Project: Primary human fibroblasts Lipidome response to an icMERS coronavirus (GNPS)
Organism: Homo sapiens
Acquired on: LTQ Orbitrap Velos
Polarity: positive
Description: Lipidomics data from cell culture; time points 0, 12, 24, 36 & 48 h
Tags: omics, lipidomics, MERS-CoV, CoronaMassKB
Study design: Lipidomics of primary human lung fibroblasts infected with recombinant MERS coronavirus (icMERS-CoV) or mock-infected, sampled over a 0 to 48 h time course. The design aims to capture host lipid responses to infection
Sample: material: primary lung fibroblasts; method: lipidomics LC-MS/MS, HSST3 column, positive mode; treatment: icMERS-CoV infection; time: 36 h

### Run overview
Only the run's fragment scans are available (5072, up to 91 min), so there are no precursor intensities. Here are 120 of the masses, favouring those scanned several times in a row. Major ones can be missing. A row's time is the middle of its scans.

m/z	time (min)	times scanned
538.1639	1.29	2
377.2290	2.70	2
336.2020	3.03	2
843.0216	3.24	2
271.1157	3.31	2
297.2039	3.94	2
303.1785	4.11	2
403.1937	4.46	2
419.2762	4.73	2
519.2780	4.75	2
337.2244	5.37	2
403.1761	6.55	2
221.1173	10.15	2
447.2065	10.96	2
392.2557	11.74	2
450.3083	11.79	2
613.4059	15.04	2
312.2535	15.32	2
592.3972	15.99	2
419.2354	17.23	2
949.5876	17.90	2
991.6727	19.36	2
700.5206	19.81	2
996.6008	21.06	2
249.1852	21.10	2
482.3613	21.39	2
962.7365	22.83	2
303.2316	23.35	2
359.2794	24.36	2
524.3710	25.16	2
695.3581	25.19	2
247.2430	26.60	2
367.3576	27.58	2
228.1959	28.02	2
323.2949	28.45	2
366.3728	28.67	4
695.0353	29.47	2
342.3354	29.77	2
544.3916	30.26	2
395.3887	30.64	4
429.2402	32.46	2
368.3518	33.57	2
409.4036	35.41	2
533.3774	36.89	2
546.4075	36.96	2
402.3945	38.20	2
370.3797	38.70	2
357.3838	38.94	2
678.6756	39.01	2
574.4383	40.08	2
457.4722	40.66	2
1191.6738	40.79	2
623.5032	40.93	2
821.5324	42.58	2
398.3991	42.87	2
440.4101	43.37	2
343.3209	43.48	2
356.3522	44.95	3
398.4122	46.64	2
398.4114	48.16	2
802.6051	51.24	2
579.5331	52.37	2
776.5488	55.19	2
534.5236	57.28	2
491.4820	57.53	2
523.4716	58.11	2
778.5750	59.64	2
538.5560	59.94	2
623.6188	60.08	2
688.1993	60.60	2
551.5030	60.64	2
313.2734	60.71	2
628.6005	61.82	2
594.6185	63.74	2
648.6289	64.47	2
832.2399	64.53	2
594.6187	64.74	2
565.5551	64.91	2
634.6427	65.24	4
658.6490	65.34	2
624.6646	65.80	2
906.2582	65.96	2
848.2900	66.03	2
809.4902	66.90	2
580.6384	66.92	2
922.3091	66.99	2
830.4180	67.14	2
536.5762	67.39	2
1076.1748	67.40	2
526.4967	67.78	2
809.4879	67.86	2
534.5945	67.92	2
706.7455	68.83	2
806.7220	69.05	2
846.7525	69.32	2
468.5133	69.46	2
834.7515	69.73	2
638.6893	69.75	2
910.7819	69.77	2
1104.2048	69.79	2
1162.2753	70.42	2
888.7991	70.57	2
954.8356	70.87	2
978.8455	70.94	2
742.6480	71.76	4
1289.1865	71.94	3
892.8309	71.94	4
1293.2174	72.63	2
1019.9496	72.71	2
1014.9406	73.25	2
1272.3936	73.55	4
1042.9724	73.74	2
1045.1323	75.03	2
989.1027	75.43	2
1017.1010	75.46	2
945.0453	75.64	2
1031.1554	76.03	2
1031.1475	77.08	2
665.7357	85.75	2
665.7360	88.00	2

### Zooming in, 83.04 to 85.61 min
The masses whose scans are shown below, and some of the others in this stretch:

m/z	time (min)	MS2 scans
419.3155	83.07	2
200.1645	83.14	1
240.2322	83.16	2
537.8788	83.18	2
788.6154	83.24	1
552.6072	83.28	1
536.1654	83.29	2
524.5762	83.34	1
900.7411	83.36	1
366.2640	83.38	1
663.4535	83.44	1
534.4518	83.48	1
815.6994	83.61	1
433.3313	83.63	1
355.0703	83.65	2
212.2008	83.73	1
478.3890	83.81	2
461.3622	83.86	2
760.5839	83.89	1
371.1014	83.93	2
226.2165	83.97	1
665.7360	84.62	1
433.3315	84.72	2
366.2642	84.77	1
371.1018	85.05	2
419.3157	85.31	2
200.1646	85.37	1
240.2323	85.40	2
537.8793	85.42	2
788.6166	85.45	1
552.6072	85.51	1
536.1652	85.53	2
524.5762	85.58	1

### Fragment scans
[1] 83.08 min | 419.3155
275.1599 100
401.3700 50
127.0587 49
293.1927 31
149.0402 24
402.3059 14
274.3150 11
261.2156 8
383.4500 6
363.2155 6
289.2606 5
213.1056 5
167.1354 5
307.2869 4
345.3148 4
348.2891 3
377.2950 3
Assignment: Best ion formula, uncertain: C26H43O4+. Some main peaks are unassigned, so the spectrum may be mixed.

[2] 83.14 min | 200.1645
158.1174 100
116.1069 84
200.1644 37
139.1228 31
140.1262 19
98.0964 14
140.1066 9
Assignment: C11H22NO2+; most likely C11H21NO2 as [M+H]+. No structure assigned. Confidence 0.74.
Assigned peaks: m/z 98.0964 C6H12N+; m/z 116.1069 C6H14NO+ loss of C5H8O; m/z 140.1066 C8H14NO+ loss of C3H8O; m/z 158.1174 C8H16NO2+ loss of C3H6; m/z 200.1644 C11H22NO2+ precursor

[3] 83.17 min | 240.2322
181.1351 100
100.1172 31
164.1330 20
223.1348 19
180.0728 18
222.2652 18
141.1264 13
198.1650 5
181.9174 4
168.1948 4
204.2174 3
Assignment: Best ion formula, uncertain: C15H30NO+. Some main peaks are unassigned, so the spectrum may be mixed.

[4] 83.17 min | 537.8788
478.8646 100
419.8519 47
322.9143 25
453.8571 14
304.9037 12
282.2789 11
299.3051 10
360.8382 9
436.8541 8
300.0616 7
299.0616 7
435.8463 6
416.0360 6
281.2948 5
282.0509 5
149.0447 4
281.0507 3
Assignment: Likely inorganic or metal-containing ion. Confidence 0.80.

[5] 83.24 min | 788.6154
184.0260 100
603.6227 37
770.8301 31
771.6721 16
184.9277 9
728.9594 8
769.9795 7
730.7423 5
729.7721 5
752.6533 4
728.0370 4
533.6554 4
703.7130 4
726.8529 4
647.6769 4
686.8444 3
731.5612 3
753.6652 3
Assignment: Best ion formula, uncertain: C44H87NO8P+. This scan alone may not settle the call.

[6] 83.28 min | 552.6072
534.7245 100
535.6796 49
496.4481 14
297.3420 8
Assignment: Best ion formula, uncertain: C37H78NO+.

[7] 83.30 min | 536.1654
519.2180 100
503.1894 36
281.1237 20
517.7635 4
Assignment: Likely siloxane background ion. This scan alone may not settle the call. Confidence 0.93.

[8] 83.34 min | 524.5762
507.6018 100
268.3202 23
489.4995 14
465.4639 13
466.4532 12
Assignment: Best ion formula, uncertain: C35H74NO+.

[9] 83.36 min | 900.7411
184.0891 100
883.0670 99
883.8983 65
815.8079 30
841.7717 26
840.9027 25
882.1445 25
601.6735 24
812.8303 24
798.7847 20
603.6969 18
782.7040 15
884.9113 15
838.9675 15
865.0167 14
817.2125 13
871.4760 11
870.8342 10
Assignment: Best ion formula, uncertain: C52H103NO8P+.

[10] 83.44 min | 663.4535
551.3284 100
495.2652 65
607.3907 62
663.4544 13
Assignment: [M+H]+ of C42H63O4P; probably Tris(2,4-di-tert-butylphenyl)phosphate, CC(C)(C)c1ccc(OP(=O)(Oc2ccc(C(C)(C)C)cc2C(C)(C)C)Oc2ccc(C(C)(C)C)cc2C(C)(C)C)c(C(C)(C)C)c1 or a near isomer. Confidence 0.75.
Assigned peaks: m/z 495.2652 C30H40O4P+; m/z 551.3284 C34H48O4P+; m/z 607.3907 C38H56O4P+ loss of C4H8; m/z 663.4544 C42H64O4P+ precursor
Chance of each structure for C42H63O4P [M+H]+: Tris(2,4-di-tert-butylphenyl)phosphate, CC(C)(C)c1ccc(OP(=O)(Oc2ccc(C(C)(C)C)cc2C(C)(C)C)Oc2ccc(C(C)(C)C)cc2C(C)(C)C)c(C(C)(C)C)c1, p=0.49; tris(3,5-ditert-butylphenyl) phosphate, CC(C)(C)c1cc(OP(=O)(Oc2cc(C(C)(C)C)cc(C(C)(C)C)c2)Oc2cc(C(C)(C)C)cc(C(C)(C)C)c2)cc(C(C)(C)C)c1, p=0.04; something else, p=0.47

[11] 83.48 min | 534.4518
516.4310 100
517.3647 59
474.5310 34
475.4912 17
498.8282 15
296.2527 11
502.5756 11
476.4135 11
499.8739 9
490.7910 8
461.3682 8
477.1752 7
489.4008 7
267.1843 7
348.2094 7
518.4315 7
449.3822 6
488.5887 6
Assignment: Best ion formula, uncertain: C33H60NO4+. This scan alone may not settle the call.

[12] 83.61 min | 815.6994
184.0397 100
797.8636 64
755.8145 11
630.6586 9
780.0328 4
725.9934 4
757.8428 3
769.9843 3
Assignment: Best ion formula, uncertain: C47H96N2O6P+.

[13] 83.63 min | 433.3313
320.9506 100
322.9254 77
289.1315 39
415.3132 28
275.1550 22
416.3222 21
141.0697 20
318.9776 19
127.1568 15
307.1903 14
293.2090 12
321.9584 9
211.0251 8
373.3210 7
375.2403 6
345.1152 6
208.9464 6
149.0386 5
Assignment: Best ion formula, uncertain: C27H45O4+. The call may need more than this one scan. Some main peaks are unassigned, so the spectrum may be mixed.

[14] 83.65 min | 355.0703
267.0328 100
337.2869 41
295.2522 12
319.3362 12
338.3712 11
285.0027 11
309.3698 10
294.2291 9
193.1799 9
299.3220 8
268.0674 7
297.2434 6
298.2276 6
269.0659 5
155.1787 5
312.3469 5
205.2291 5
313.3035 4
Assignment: Likely siloxane background ion. This scan alone may not settle the call. Confidence 0.93.

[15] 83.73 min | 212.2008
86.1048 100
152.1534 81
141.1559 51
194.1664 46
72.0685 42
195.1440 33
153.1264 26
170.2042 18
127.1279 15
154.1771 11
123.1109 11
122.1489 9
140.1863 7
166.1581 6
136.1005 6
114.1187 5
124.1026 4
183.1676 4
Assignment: Best ion formula, uncertain: C13H26NO+. Some main peaks are unassigned, so the spectrum may be mixed.

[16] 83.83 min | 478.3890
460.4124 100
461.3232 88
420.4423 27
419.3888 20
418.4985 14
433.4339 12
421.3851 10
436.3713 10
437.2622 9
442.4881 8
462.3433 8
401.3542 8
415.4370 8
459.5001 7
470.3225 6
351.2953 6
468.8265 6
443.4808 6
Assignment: Best ion formula, uncertain: C29H52NO4+. This scan alone may not settle the call. Some main peaks are unassigned, so the spectrum may be mixed.

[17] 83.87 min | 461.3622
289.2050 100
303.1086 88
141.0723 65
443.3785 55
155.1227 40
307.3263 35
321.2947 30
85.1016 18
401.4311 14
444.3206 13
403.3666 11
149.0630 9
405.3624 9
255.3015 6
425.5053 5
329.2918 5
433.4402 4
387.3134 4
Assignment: Best ion formula, uncertain: C29H49O4+. This scan alone may not settle the call. Some main peaks are unassigned, so the spectrum may be mixed.

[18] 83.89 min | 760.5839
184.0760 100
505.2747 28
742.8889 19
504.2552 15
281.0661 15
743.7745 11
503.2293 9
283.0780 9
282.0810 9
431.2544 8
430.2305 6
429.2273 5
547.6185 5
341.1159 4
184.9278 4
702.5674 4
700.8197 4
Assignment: Likely the lipid PC 34:1 (C42H82NO8P, [M+H]+). Confidence 0.75.
Assigned peaks: m/z 184.0760 C12H10NO+; m/z 431.2544 C22H40O6P+; m/z 547.6185 C39H79+

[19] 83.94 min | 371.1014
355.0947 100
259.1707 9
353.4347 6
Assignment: Likely siloxane background ion. This scan alone may not settle the call. Confidence 0.93.

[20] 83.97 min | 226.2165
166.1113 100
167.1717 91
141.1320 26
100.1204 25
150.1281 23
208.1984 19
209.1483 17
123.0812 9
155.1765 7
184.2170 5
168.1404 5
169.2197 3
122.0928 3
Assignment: Best ion formula, uncertain: C14H28NO+. This scan alone may not settle the call. Some main peaks are unassigned, so the spectrum may be mixed.

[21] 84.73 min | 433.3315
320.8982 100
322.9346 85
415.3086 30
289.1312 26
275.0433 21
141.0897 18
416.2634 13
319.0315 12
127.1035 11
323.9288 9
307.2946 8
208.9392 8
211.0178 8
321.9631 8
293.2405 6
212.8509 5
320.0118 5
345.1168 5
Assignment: Best ion formula, uncertain: C27H45O4+. Some main peaks are unassigned, so the spectrum may be mixed.

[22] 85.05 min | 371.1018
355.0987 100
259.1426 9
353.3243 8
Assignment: Likely siloxane background ion. This scan alone may not settle the call. Confidence 0.93.

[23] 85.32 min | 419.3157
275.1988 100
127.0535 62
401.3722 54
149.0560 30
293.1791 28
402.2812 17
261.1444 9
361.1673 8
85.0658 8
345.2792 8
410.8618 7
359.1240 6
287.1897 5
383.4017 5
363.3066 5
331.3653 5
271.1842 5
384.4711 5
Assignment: Best ion formula, uncertain: C26H43O4+. Confidence 0.75.
Assigned peaks: m/z 127.0535 C10H7+; m/z 275.1988 C18H27O2+; m/z 345.2792 C23H37O2+ loss of C3H6O2

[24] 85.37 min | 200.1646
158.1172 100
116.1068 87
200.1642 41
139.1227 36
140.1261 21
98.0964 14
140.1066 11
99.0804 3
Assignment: C11H22NO2+; most likely C11H21NO2 as [M+H]+. No structure assigned. Confidence 0.74.
Assigned peaks: m/z 98.0964 C6H12N+; m/z 116.1068 C6H14NO+ loss of C5H8O; m/z 140.1066 C8H14NO+ loss of C3H8O; m/z 158.1172 C8H16NO2+ loss of C3H6; m/z 200.1642 C11H22NO2+ precursor

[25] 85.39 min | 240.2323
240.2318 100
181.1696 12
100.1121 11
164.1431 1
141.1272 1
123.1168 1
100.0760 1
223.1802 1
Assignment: Best ion formula, uncertain: C15H30NO+.

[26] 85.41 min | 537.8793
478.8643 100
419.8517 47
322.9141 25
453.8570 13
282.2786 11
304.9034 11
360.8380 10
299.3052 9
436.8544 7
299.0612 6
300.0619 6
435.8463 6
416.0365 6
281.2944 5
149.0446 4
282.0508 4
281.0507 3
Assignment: Likely inorganic or metal-containing ion. Confidence 0.80.

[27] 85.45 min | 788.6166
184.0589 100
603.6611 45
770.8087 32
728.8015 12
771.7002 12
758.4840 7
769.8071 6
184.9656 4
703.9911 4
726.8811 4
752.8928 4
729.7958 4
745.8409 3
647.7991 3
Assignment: Best ion formula, uncertain: C44H87NO8P+. This scan alone may not settle the call.

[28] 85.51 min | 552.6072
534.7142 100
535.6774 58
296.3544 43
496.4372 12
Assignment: Best ion formula, uncertain: C37H78NO+.

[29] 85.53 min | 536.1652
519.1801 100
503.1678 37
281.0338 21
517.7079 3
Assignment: Likely siloxane background ion. This scan alone may not settle the call. Confidence 0.93.

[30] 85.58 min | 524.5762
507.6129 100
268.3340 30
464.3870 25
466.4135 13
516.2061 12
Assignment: Best ion formula, uncertain: C35H74NO+.

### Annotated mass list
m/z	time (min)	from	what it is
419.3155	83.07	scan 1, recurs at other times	tentatively C26H43O4+ (the spectrum may be mixed) (perhaps background, or a peak's tail)
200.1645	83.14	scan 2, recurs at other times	probably C11H21NO2 [M+H]+ (perhaps background, or a peak's tail)
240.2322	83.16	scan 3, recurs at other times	tentatively C15H30NO+ (the spectrum may be mixed) (perhaps background, or a peak's tail)
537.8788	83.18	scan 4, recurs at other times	probably an inorganic or metal-containing ion (perhaps background, or a peak's tail)
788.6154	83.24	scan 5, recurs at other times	tentatively C44H87NO8P+ (perhaps background, or a peak's tail)
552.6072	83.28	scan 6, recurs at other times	tentatively C37H78NO+ (perhaps background, or a peak's tail)
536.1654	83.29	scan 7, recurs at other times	probably a siloxane background ion (perhaps background, or a peak's tail)
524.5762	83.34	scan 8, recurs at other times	tentatively C35H74NO+ (perhaps background, or a peak's tail)
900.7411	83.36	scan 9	tentatively C52H103NO8P+
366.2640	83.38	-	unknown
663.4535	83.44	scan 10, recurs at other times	likely Tris(2,4-di-tert-butylphenyl)phosphate or an isomer, C42H63O4P [M+H]+, usually a lab contaminant (perhaps background, or a peak's tail)
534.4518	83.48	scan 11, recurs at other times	tentatively C33H60NO4+ (perhaps background, or a peak's tail)
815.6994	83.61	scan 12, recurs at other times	tentatively C47H96N2O6P+ (perhaps background, or a peak's tail)
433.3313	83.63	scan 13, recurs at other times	tentatively C27H45O4+ (the spectrum may be mixed) (perhaps background, or a peak's tail)
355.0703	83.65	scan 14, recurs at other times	probably a siloxane background ion (perhaps background, or a peak's tail)
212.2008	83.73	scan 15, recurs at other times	tentatively C13H26NO+ (the spectrum may be mixed) (perhaps background, or a peak's tail)
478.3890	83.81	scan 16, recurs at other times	tentatively C29H52NO4+ (the spectrum may be mixed) (perhaps background, or a peak's tail)
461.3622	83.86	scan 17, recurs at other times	tentatively C29H49O4+ (the spectrum may be mixed) (perhaps background, or a peak's tail)
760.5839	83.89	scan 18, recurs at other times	likely PC 34:1, C42H82NO8P [M+H]+ (perhaps background, or a peak's tail)
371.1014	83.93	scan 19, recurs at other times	probably a siloxane background ion (perhaps background, or a peak's tail)
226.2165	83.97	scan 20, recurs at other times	tentatively C14H28NO+ (the spectrum may be mixed) (perhaps background, or a peak's tail)
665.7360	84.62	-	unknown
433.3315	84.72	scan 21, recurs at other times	tentatively C27H45O4+ (the spectrum may be mixed) (perhaps background, or a peak's tail)
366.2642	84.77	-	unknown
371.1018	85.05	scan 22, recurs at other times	probably a siloxane background ion (perhaps background, or a peak's tail)
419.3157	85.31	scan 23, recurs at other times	tentatively C26H43O4+ (perhaps background, or a peak's tail)
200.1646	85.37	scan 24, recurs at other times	probably C11H21NO2 [M+H]+ (perhaps background, or a peak's tail)
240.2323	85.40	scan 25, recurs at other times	tentatively C15H30NO+ (perhaps background, or a peak's tail)
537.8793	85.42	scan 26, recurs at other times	probably an inorganic or metal-containing ion (perhaps background, or a peak's tail)
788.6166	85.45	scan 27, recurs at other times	tentatively C44H87NO8P+ (perhaps background, or a peak's tail)
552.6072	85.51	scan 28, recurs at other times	tentatively C37H78NO+ (perhaps background, or a peak's tail)
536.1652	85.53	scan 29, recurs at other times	probably a siloxane background ion (perhaps background, or a peak's tail)
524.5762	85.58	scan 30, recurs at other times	tentatively C35H74NO+ (perhaps background, or a peak's tail)